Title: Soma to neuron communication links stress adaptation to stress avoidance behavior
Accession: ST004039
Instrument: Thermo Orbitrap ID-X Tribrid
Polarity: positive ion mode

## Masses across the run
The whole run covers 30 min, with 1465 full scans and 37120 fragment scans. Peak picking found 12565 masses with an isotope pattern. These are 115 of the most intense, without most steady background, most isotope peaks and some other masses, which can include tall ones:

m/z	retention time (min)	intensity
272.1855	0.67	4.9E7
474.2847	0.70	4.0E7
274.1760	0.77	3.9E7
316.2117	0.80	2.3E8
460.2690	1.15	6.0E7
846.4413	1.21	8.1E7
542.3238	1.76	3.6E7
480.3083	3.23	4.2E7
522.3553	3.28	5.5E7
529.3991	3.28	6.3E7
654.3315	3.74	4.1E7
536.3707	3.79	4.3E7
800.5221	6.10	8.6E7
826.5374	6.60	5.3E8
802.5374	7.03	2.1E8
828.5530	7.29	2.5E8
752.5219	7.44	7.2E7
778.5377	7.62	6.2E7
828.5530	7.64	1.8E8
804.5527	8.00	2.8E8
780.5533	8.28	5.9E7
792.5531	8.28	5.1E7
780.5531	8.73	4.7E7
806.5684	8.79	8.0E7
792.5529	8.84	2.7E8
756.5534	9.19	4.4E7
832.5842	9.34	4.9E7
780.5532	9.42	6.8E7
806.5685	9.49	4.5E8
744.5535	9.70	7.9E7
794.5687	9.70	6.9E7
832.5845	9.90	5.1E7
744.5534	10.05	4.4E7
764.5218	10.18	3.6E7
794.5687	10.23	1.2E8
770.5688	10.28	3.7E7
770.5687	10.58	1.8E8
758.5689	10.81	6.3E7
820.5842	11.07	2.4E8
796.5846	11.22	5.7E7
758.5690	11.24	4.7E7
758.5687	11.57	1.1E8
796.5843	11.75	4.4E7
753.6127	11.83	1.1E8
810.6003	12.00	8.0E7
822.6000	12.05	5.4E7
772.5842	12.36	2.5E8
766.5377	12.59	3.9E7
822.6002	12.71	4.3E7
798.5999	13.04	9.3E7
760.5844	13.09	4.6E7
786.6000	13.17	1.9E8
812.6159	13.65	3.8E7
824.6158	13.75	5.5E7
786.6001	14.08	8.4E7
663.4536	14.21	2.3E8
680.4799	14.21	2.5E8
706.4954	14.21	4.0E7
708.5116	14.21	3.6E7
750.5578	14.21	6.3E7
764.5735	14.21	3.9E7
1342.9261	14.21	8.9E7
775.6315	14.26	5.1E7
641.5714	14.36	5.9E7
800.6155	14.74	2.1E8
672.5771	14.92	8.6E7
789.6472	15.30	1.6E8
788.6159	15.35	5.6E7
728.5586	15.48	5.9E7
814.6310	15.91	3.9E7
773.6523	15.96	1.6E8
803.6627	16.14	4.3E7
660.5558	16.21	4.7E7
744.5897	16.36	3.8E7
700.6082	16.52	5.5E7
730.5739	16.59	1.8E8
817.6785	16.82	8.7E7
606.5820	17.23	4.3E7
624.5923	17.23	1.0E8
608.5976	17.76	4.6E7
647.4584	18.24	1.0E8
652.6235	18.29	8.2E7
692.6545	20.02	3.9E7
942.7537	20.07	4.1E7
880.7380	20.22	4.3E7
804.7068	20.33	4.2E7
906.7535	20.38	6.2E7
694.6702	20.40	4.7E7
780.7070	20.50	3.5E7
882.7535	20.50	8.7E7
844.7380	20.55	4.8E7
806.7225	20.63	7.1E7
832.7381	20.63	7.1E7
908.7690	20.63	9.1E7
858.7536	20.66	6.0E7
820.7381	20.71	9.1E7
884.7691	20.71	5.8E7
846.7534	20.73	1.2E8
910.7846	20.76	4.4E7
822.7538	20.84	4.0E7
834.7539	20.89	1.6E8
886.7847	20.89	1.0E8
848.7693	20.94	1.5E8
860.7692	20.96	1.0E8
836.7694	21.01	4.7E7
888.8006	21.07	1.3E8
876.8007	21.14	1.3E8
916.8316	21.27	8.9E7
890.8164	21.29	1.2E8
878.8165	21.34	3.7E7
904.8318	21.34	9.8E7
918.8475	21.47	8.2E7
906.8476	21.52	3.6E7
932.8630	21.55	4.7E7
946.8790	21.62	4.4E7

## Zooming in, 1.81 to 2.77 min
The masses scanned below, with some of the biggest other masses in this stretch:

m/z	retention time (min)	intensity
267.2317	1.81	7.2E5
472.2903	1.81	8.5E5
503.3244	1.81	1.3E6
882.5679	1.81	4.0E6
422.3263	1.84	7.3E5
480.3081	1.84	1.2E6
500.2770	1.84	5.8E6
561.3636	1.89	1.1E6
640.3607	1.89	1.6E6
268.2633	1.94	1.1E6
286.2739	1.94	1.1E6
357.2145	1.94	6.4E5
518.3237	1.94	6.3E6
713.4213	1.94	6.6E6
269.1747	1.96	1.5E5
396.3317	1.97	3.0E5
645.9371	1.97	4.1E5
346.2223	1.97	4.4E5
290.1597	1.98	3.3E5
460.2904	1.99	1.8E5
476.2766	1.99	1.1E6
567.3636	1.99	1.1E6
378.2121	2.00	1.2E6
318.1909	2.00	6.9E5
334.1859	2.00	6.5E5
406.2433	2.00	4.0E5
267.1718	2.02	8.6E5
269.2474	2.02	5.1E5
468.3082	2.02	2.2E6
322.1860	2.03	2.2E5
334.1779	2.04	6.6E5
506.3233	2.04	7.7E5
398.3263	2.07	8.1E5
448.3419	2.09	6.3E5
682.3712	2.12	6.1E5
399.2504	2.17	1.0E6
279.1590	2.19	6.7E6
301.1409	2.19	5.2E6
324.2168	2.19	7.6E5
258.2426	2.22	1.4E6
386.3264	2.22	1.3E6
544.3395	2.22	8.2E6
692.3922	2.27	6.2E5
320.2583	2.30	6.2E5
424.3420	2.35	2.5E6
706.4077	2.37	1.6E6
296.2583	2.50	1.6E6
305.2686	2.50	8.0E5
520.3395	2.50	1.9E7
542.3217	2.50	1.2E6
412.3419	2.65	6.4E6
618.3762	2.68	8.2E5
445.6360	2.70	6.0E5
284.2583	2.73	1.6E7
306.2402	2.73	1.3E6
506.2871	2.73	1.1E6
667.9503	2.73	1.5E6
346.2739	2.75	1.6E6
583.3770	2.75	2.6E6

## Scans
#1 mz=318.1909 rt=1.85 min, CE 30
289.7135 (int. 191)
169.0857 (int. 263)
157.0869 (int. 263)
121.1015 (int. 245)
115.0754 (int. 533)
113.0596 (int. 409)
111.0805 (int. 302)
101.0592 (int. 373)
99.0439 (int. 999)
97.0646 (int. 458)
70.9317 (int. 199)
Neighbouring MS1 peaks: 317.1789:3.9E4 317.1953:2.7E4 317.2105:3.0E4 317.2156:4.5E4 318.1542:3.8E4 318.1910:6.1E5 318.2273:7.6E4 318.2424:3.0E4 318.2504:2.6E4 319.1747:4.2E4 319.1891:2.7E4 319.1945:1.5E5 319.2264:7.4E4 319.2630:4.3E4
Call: Ion formula probably C15H28NO6+.
Annotated peaks:
- 97.0646: C6H9O+
- 99.0439: C5H7O2+
- 101.0592: C5H9O2+
- 111.0805: C7H11O+
- 113.0596: C6H9O2+
- 115.0754: C6H11O2+
- 121.1015: C9H13+ (C6H15NO6 lost)
- 169.0857: C9H13O3+ (C6H15NO3 lost)

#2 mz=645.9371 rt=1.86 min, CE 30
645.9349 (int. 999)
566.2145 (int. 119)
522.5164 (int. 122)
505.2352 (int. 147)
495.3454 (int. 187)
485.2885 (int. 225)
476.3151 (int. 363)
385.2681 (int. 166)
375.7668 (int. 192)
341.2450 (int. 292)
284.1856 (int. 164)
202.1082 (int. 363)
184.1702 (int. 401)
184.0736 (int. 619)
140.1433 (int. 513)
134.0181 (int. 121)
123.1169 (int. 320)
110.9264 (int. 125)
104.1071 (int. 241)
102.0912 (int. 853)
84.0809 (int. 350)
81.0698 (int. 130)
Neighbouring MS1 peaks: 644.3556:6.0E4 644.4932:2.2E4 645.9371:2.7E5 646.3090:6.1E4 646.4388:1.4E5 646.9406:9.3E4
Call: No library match. Formula: undetermined. By mass alone: 140.1433 C9H18N+, 123.1169 C9H15+, 104.1071 C5H14NO+, 102.0912 C5H12NO+, 84.0809 C5H10N+, 81.0698 C6H9+. Often a marker: 104.1071 (choline), 84.0809 (lysine or pipecolate immonium); isomers are possible.

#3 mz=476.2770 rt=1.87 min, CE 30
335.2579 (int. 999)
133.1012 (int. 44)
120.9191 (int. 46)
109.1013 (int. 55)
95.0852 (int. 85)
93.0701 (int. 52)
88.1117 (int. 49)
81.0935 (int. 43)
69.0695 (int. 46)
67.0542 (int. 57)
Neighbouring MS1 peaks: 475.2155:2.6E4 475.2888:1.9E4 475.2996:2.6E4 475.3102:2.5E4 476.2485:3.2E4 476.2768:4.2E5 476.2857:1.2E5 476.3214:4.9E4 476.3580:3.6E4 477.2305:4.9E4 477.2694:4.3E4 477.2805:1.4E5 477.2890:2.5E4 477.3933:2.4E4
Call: [M+H]+ of LPE 18:3, C23H42NO7P (rule-based lipid annotation).
Annotated peaks:
- 67.0542: C5H7+
- 69.0695: C5H9+
- 88.1117: C5H14N+
- 93.0701: C7H9+
- 95.0852: C7H11+
- 109.1013: C8H13+
- 133.1012: C10H13+
- 335.2579: C21H35O3+ (C2H8NO4P lost)

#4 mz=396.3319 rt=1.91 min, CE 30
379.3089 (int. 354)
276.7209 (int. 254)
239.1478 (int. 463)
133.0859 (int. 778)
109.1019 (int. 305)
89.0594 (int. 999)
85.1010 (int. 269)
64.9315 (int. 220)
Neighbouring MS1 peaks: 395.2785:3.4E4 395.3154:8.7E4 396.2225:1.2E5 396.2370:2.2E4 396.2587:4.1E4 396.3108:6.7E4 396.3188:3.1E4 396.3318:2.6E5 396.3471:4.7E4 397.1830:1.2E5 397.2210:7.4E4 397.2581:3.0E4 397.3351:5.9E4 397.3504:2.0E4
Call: Ion C20H46NO6+, likely [M+NH4]+ of C20H42O6; structure open.
Possible structures for C20H42O6 [M+NH4]+ (probability):
- 2-[2-[2-[2-(2-decoxyethoxy)ethoxy]ethoxy]ethoxy]ethanol, CCCCCCCCCCOCCOCCOCCOCCOCCO, p=0.52
- CCCCC(C)CCCCOCCOCCOCCOCCOCCO, p=0.06
- CCCCCCC(C)CCOCCOCCOCCOCCOCCO, p=0.05
- CC(C)CCCCCCCOCCOCCOCCOCCOCCO, p=0.04
- CCCCCC(C)CCCOCCOCCOCCOCCOCCO, p=0.04
- none of these, p=0.29
Annotated peaks:
- 85.1010: C6H13+
- 89.0594: C4H9O2+
- 109.1019: C8H13+
- 133.0859: C6H13O3+
- 239.1478: C10H23O6+ (C10H23N lost)

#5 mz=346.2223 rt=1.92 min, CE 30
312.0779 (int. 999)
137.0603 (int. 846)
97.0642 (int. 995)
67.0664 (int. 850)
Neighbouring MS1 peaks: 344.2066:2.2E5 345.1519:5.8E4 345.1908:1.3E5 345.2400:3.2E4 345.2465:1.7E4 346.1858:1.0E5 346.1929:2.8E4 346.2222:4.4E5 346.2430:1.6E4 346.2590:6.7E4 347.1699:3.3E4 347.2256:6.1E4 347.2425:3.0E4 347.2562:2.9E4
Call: Ion formula probably C17H32NO6+. A better scan would help confirm this. Much of the strong signal is not assigned to this ion.

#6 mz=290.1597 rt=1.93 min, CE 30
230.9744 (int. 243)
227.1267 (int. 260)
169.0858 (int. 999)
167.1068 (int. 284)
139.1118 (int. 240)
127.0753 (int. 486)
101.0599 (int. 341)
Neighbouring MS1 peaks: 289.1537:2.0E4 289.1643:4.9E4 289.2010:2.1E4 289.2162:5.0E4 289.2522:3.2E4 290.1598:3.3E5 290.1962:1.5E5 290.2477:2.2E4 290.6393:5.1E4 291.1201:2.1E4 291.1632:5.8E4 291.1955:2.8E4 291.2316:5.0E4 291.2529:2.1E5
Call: Ion C13H24NO6+, likely [M+NH4]+ of C13H20O6; structure open.
Annotated peaks:
- 101.0599: C5H9O2+ (C8H15NO4 lost)
- 127.0753: C7H11O2+ (C6H13NO4 lost)
- 139.1118: C9H15O+ (C4H9NO5 lost)
- 167.1068: C10H15O2+ (C3H9NO4 lost)
- 169.0858: C9H13O3+ (C4H11NO3 lost)
- 227.1267: C12H19O4+ (CH5NO2 lost)

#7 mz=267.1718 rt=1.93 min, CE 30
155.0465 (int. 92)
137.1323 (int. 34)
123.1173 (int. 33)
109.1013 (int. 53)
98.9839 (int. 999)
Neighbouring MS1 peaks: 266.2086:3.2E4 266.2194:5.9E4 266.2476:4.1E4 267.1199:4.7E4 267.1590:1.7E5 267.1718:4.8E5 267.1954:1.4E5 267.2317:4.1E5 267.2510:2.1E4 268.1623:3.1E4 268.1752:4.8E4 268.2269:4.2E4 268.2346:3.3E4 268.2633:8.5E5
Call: [M+H]+ of C12H27O4P, probably Tributyl phosphate, CCCCOP(=O)(OCCCC)OCCCC. Class: Organic phosphoric acids and derivatives. The spectrum may be mixed.
Possible structures for C12H27O4P [M+H]+ (probability):
- Tributyl phosphate, CCCCOP(=O)(OCCCC)OCCCC, p=0.88
- none of these, p=0.12
Annotated peaks:
- 98.9839: H4O4P+ (C12H24 lost)
- 109.1013: C8H13+
- 155.0465: C4H12O4P+ (C8H16 lost)

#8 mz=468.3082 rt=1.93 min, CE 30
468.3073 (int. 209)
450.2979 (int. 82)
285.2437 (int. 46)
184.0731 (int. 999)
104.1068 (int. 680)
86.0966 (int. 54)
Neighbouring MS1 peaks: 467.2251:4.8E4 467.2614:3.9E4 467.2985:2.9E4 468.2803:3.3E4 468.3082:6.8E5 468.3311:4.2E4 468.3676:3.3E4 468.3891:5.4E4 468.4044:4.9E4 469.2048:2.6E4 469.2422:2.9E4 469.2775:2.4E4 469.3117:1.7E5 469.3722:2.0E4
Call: Level 3: LPC 14:0 | C22H46NO7P | [M+H]+.
Annotated peaks:
- 86.0966: C5H12N+
- 104.1068: C5H14NO+
- 184.0731: C5H15NO4P+
- 450.2979: C22H45NO6P+ (H2O lost)
- 468.3073: precursor

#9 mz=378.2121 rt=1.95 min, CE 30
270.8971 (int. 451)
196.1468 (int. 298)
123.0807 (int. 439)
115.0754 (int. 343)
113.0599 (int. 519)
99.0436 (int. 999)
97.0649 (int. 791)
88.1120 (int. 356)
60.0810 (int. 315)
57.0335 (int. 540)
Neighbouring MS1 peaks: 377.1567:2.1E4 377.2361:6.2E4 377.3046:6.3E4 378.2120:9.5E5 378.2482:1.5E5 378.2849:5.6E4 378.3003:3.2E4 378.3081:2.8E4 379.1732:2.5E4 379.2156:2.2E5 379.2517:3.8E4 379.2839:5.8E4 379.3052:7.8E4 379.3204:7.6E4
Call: Ion formula C17H32NO8+; adduct and structure open.
Annotated peaks:
- 57.0335: C3H5O+
- 97.0649: C6H9O+
- 99.0436: C5H7O2+
- 113.0599: C6H9O2+
- 115.0754: C6H11O2+
- 123.0807: C8H11O+

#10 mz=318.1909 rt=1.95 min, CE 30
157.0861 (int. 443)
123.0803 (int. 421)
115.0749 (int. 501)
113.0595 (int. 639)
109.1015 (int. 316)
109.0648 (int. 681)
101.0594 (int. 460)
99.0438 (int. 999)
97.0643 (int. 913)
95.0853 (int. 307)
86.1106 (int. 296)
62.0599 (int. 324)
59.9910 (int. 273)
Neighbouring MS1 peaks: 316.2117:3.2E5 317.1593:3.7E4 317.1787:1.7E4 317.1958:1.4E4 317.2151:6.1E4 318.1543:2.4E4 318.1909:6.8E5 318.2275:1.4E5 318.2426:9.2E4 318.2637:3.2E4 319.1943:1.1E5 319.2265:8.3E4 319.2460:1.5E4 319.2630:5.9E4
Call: Ion formula C15H28NO6+; adduct and structure open.
Annotated peaks:
- 95.0853: C7H11+
- 97.0643: C6H9O+
- 99.0438: C5H7O2+
- 101.0594: C5H9O2+
- 109.0648: C7H9O+
- 109.1015: C8H13+
- 113.0595: C6H9O2+
- 115.0749: C6H11O2+
- 123.0803: C8H11O+ (C7H17NO5 lost)
- 157.0861: C8H13O3+ (C7H15NO3 lost)

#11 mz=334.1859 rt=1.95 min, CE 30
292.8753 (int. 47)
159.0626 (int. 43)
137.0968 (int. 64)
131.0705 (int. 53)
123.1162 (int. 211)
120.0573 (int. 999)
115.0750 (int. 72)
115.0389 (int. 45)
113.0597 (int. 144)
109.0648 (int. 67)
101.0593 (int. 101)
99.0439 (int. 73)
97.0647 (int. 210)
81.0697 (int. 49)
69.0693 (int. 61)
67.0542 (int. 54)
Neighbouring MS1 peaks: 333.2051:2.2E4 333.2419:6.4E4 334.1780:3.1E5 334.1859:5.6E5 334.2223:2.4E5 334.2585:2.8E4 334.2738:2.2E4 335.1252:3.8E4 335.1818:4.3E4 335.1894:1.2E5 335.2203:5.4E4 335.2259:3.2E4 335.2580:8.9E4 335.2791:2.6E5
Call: Ion C15H28NO7+, likely [M+NH4]+ of C15H24O7; structure open. A better scan would help confirm this. The spectrum may be mixed.
Annotated peaks:
- 67.0542: C5H7+
- 69.0693: C5H9+
- 81.0697: C6H9+
- 97.0647: C6H9O+
- 99.0439: C5H7O2+
- 101.0593: C5H9O2+
- 109.0648: C7H9O+
- 113.0597: C6H9O2+
- 115.0389: C5H7O3+
- 115.0750: C6H11O2+
- 120.0573: C8H8O+•
- 123.1162: C9H15+
- 131.0705: C6H11O3+

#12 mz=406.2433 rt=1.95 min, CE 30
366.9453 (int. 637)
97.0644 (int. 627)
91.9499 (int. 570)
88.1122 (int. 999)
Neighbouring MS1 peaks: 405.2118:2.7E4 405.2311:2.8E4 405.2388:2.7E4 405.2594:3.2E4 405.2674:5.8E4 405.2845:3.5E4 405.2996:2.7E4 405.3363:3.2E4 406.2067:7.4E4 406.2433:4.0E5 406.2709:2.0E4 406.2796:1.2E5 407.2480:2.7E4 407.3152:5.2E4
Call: Ion formula probably C19H36NO8+.
Annotated peaks:
- 88.1122: C5H14N+
- 97.0644: C6H9O+

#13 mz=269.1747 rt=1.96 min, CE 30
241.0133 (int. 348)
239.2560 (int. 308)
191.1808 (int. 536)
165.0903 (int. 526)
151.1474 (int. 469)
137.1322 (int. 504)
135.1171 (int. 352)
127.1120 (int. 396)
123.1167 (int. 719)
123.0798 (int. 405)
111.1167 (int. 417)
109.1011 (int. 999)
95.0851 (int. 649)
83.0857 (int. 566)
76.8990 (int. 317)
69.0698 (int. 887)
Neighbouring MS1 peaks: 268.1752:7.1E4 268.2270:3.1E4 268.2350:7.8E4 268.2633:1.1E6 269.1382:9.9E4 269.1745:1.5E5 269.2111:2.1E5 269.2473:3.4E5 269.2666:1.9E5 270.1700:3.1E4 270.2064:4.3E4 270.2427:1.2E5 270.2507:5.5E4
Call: Ion formula C15H25O4+; adduct and structure open.
Annotated peaks:
- 69.0698: C5H9+
- 83.0857: C6H11+ (C9H14O4 lost)
- 95.0851: C7H11+ (C8H14O4 lost)
- 109.1011: C8H13+ (C7H12O4 lost)
- 111.1167: C8H15+ (C7H10O4 lost)
- 123.0798: C8H11O+ (C7H14O3 lost)
- 123.1167: C9H15+ (C6H10O4 lost)
- 127.1120: C8H15O+ (C7H10O3 lost)
- 135.1171: C10H15+ (C5H10O4 lost)
- 137.1322: C10H17+ (C5H8O4 lost)
- 151.1474: C11H19+ (C4H6O4 lost)
- 165.0903: C10H13O2+ (C5H12O2 lost)

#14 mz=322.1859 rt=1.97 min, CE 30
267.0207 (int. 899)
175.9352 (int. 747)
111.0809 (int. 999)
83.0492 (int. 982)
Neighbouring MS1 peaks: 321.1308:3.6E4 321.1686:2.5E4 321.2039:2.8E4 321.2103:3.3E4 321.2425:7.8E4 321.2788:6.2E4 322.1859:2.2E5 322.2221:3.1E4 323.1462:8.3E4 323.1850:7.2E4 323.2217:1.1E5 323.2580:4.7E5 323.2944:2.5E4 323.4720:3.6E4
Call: Ion formula probably C14H28NO7+. A better scan would help confirm this.
Annotated peaks:
- 83.0492: C5H7O+
- 111.0809: C7H11O+

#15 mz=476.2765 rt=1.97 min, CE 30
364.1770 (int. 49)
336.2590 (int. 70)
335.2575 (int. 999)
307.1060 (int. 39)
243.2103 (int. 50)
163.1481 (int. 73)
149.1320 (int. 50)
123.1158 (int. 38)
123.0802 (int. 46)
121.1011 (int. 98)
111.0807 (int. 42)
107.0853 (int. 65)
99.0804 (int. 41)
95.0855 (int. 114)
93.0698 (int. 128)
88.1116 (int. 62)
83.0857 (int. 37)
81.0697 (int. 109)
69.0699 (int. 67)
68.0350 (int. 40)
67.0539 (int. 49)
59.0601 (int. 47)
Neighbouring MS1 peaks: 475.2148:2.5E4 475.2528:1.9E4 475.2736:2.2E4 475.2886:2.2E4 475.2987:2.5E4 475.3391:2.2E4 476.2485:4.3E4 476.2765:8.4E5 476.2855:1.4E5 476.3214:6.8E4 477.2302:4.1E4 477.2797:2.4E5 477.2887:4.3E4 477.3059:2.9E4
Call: Level 3: LPE 18:3 | C23H42NO7P | [M+H]+.
Annotated peaks:
- 67.0539: C5H7+
- 69.0699: C5H9+
- 81.0697: C6H9+
- 88.1116: C5H14N+
- 93.0698: C7H9+
- 95.0855: C7H11+
- 99.0804: C6H11O+
- 107.0853: C8H11+
- 111.0807: C7H11O+
- 121.1011: C9H13+
- 123.0802: C8H11O+
- 149.1320: C11H17+
- 163.1481: C12H19+
- 243.2103: C18H27+
- 335.2575: C21H35O3+ (C2H8NO4P lost)

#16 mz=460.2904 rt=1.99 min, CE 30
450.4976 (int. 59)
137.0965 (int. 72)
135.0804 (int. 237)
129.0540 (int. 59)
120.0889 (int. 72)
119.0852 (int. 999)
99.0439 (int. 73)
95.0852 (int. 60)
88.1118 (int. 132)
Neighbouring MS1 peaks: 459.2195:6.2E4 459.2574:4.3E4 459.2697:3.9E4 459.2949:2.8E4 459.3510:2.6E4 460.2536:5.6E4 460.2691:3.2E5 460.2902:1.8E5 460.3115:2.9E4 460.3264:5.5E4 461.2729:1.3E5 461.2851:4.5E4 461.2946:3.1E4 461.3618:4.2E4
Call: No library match. Candidate ion formulas, none certain: C23H42NO8+ 0.86. Under C23H42NO8+: fragment formulas: 137.0965 C9H13O+, 135.0804 C9H11O+, 129.0540 C6H9O3+, 119.0852 C9H11+, 99.0439 C5H7O2+, 95.0852 C7H11+. The spectrum may be mixed.

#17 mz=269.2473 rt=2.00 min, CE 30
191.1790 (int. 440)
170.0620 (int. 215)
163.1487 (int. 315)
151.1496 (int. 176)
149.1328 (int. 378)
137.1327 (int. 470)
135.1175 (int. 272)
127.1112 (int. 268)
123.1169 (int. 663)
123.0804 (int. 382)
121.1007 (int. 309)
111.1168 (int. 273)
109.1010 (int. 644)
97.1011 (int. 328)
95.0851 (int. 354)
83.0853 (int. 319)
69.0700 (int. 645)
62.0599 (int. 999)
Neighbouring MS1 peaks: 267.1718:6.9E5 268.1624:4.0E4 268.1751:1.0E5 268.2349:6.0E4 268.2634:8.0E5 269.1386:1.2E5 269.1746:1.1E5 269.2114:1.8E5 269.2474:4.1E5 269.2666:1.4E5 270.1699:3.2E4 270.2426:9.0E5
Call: Ion C17H33O2+, likely [M+H]+ of C17H32O2; structure open. The spectrum may be mixed.
Annotated peaks:
- 69.0700: C5H9+
- 83.0853: C6H11+ (C11H22O2 lost)
- 95.0851: C7H11+ (C10H22O2 lost)
- 97.1011: C7H13+ (C10H20O2 lost)
- 109.1010: C8H13+ (C9H20O2 lost)
- 111.1168: C8H15+ (C9H18O2 lost)
- 121.1007: C9H13+
- 123.0804: C8H11O+
- 123.1169: C9H15+ (C8H18O2 lost)
- 127.1112: C8H15O+ (C9H18O lost)
- 135.1175: C10H15+
- 137.1327: C10H17+ (C7H16O2 lost)
- 191.1790: C14H23+

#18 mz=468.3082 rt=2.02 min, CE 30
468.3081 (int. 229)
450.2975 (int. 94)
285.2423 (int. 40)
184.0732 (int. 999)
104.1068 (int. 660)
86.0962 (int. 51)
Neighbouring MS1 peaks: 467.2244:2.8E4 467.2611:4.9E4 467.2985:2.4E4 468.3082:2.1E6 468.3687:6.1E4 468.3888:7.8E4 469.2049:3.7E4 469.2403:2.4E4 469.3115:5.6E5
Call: Level 3: LPC 14:0 | C22H46NO7P | [M+H]+.
Annotated peaks:
- 86.0962: C5H12N+
- 104.1068: C5H14NO+
- 184.0732: C5H15NO4P+
- 285.2423: C17H33O3+ (C5H14NO4P lost)
- 450.2975: C22H45NO6P+ (H2O lost)
- 468.3081: precursor

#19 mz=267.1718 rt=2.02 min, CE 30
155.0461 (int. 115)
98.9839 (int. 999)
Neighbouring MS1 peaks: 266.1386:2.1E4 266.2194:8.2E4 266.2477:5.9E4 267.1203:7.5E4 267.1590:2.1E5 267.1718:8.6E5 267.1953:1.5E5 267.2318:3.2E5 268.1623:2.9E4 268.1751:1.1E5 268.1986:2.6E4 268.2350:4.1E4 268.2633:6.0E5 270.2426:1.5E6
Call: C12H27O4P, seen as [M+H]+; assigned to Tributyl phosphate, CCCCOP(=O)(OCCCC)OCCCC.
Possible structures for C12H27O4P [M+H]+ (probability):
- Tributyl phosphate, CCCCOP(=O)(OCCCC)OCCCC, p=0.90
- none of these, p=0.10
Annotated peaks:
- 98.9839: H4O4P+ (C12H24 lost)
- 155.0461: C4H12O4P+ (C8H16 lost)

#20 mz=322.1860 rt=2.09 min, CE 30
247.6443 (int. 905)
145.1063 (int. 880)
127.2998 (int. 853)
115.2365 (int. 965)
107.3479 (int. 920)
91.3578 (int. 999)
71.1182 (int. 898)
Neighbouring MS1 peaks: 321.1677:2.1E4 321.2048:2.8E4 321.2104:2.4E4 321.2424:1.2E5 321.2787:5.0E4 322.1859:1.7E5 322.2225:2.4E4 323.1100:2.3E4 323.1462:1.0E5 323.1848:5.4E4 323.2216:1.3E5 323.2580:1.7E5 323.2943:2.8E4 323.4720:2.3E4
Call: Ion formula probably C14H28NO7+. A better scan would help confirm this. Much of the strong signal is not assigned to this ion.

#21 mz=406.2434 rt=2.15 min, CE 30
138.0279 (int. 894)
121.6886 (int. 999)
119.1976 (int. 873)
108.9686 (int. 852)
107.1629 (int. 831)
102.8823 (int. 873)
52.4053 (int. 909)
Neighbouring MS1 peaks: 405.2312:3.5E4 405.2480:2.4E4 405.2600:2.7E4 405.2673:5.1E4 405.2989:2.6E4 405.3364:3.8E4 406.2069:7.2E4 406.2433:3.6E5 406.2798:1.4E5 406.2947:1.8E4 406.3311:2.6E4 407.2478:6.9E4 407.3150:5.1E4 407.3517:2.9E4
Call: Ion formula probably C19H36NO8+. A better scan would help confirm this. Much of the strong signal is not assigned to this ion.

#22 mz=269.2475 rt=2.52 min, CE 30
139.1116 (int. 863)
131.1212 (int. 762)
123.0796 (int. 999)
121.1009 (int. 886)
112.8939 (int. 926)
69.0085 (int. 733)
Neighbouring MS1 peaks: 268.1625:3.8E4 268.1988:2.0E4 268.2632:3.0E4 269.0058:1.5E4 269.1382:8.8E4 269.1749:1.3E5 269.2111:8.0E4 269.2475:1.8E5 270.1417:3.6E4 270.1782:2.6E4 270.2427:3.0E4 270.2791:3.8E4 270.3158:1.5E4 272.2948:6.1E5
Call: Ion formula probably C17H33O2+. The spectrum may be mixed.
Possible structures for C17H32O2 [M+H]+ (probability):
- CC1=C(C)C(C)(OC(C)(C)C)C(OC(C)(C)C)CC1, p=0.11
- none of these, p=0.89
Annotated peaks:
- 121.1009: C9H13+
- 123.0796: C8H11O+
- 139.1116: C9H15O+ (C8H18O lost)

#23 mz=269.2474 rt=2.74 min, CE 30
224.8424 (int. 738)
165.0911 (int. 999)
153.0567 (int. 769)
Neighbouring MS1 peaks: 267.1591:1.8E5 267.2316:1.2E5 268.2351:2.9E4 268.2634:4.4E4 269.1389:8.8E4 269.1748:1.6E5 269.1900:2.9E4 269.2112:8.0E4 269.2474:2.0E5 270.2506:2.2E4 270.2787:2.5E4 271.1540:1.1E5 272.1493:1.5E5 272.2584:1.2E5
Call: Ion formula probably C17H33O2+. Much of the strong signal is not assigned to this ion. The spectrum may be mixed.

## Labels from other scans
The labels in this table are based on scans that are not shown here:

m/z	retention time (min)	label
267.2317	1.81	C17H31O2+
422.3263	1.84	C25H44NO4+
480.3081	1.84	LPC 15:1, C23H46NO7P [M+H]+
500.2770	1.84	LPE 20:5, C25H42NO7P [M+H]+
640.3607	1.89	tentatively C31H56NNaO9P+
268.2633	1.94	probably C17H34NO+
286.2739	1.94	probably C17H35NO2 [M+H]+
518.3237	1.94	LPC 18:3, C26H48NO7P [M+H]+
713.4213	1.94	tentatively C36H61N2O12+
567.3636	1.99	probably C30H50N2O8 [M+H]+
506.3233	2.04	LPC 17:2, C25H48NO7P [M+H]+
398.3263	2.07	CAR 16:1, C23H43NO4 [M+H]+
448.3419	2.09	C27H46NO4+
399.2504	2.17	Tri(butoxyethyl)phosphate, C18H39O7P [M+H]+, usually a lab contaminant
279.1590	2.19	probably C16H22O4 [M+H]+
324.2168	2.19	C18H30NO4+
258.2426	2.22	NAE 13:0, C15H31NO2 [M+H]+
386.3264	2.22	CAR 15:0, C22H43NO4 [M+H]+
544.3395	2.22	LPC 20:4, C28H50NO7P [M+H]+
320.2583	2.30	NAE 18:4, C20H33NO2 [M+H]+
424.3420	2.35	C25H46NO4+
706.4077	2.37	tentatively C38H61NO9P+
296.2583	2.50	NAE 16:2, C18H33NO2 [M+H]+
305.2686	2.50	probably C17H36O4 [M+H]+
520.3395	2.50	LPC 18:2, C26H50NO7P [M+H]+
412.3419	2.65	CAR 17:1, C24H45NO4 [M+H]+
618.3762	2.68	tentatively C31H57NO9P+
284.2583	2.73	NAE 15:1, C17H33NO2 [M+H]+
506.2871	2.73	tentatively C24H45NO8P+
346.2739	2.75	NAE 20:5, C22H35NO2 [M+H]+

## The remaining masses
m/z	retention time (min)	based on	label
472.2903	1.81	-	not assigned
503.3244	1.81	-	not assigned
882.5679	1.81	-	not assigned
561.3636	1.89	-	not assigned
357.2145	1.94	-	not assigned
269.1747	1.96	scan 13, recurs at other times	C15H25O4+ (perhaps background, or a peak's tail)
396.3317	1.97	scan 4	probably C20H42O6 [M+NH4]+
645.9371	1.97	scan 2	not assigned
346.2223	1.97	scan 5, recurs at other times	tentatively C17H32NO6+ (the spectrum may be mixed) (perhaps background, or a peak's tail)
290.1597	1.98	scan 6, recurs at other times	probably C13H20O6 [M+NH4]+ (perhaps background, or a peak's tail)
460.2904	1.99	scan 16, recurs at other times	not assigned (perhaps background, or a peak's tail)
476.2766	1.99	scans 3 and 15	LPE 18:3, C23H42NO7P [M+H]+
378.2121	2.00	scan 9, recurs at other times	C17H32NO8+ (perhaps background, or a peak's tail)
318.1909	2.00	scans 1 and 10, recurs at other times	tentatively C15H28NO6+ (perhaps background, or a peak's tail)
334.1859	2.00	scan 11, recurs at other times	probably C15H24O7 [M+NH4]+ (the spectrum may be mixed) (perhaps background, or a peak's tail)
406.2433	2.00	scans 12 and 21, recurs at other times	tentatively C19H36NO8+ (perhaps background, or a peak's tail)
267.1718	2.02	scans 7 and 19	likely Tributyl phosphate, C12H27O4P [M+H]+ (the spectrum may be mixed), usually a lab contaminant
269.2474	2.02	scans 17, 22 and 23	probably C17H32O2 [M+H]+ (the spectrum may be mixed)
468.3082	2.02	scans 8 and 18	LPC 14:0, C22H46NO7P [M+H]+
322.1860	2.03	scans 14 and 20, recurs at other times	tentatively C14H28NO7+ (perhaps background, or a peak's tail)
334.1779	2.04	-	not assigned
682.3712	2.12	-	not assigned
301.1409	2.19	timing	probably [M+Na]+ of the molecule that gives 279.1590 (C16H22O4)
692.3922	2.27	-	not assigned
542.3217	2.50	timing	probably [M+Na]+ of the molecule that gives 520.3395 (LPC 18:2)
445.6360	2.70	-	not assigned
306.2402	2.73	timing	probably [M+Na]+ of the molecule that gives 284.2583 (NAE 15:1)
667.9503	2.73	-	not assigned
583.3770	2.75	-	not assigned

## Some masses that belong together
- At 2.19 min, 2 masses probably come from one molecule, C16H22O4: 279.1590 [M+H]+ and 301.1409 [M+Na]+.
- At 2.50 min, 2 masses probably come from one molecule, LPC 18:2 (C26H50NO7P): 520.3395 [M+H]+ and 542.3217 [M+Na]+.
- At 2.73 min, 2 masses probably come from one molecule, NAE 15:1 (C17H33NO2): 284.2583 [M+H]+ and 306.2402 [M+Na]+.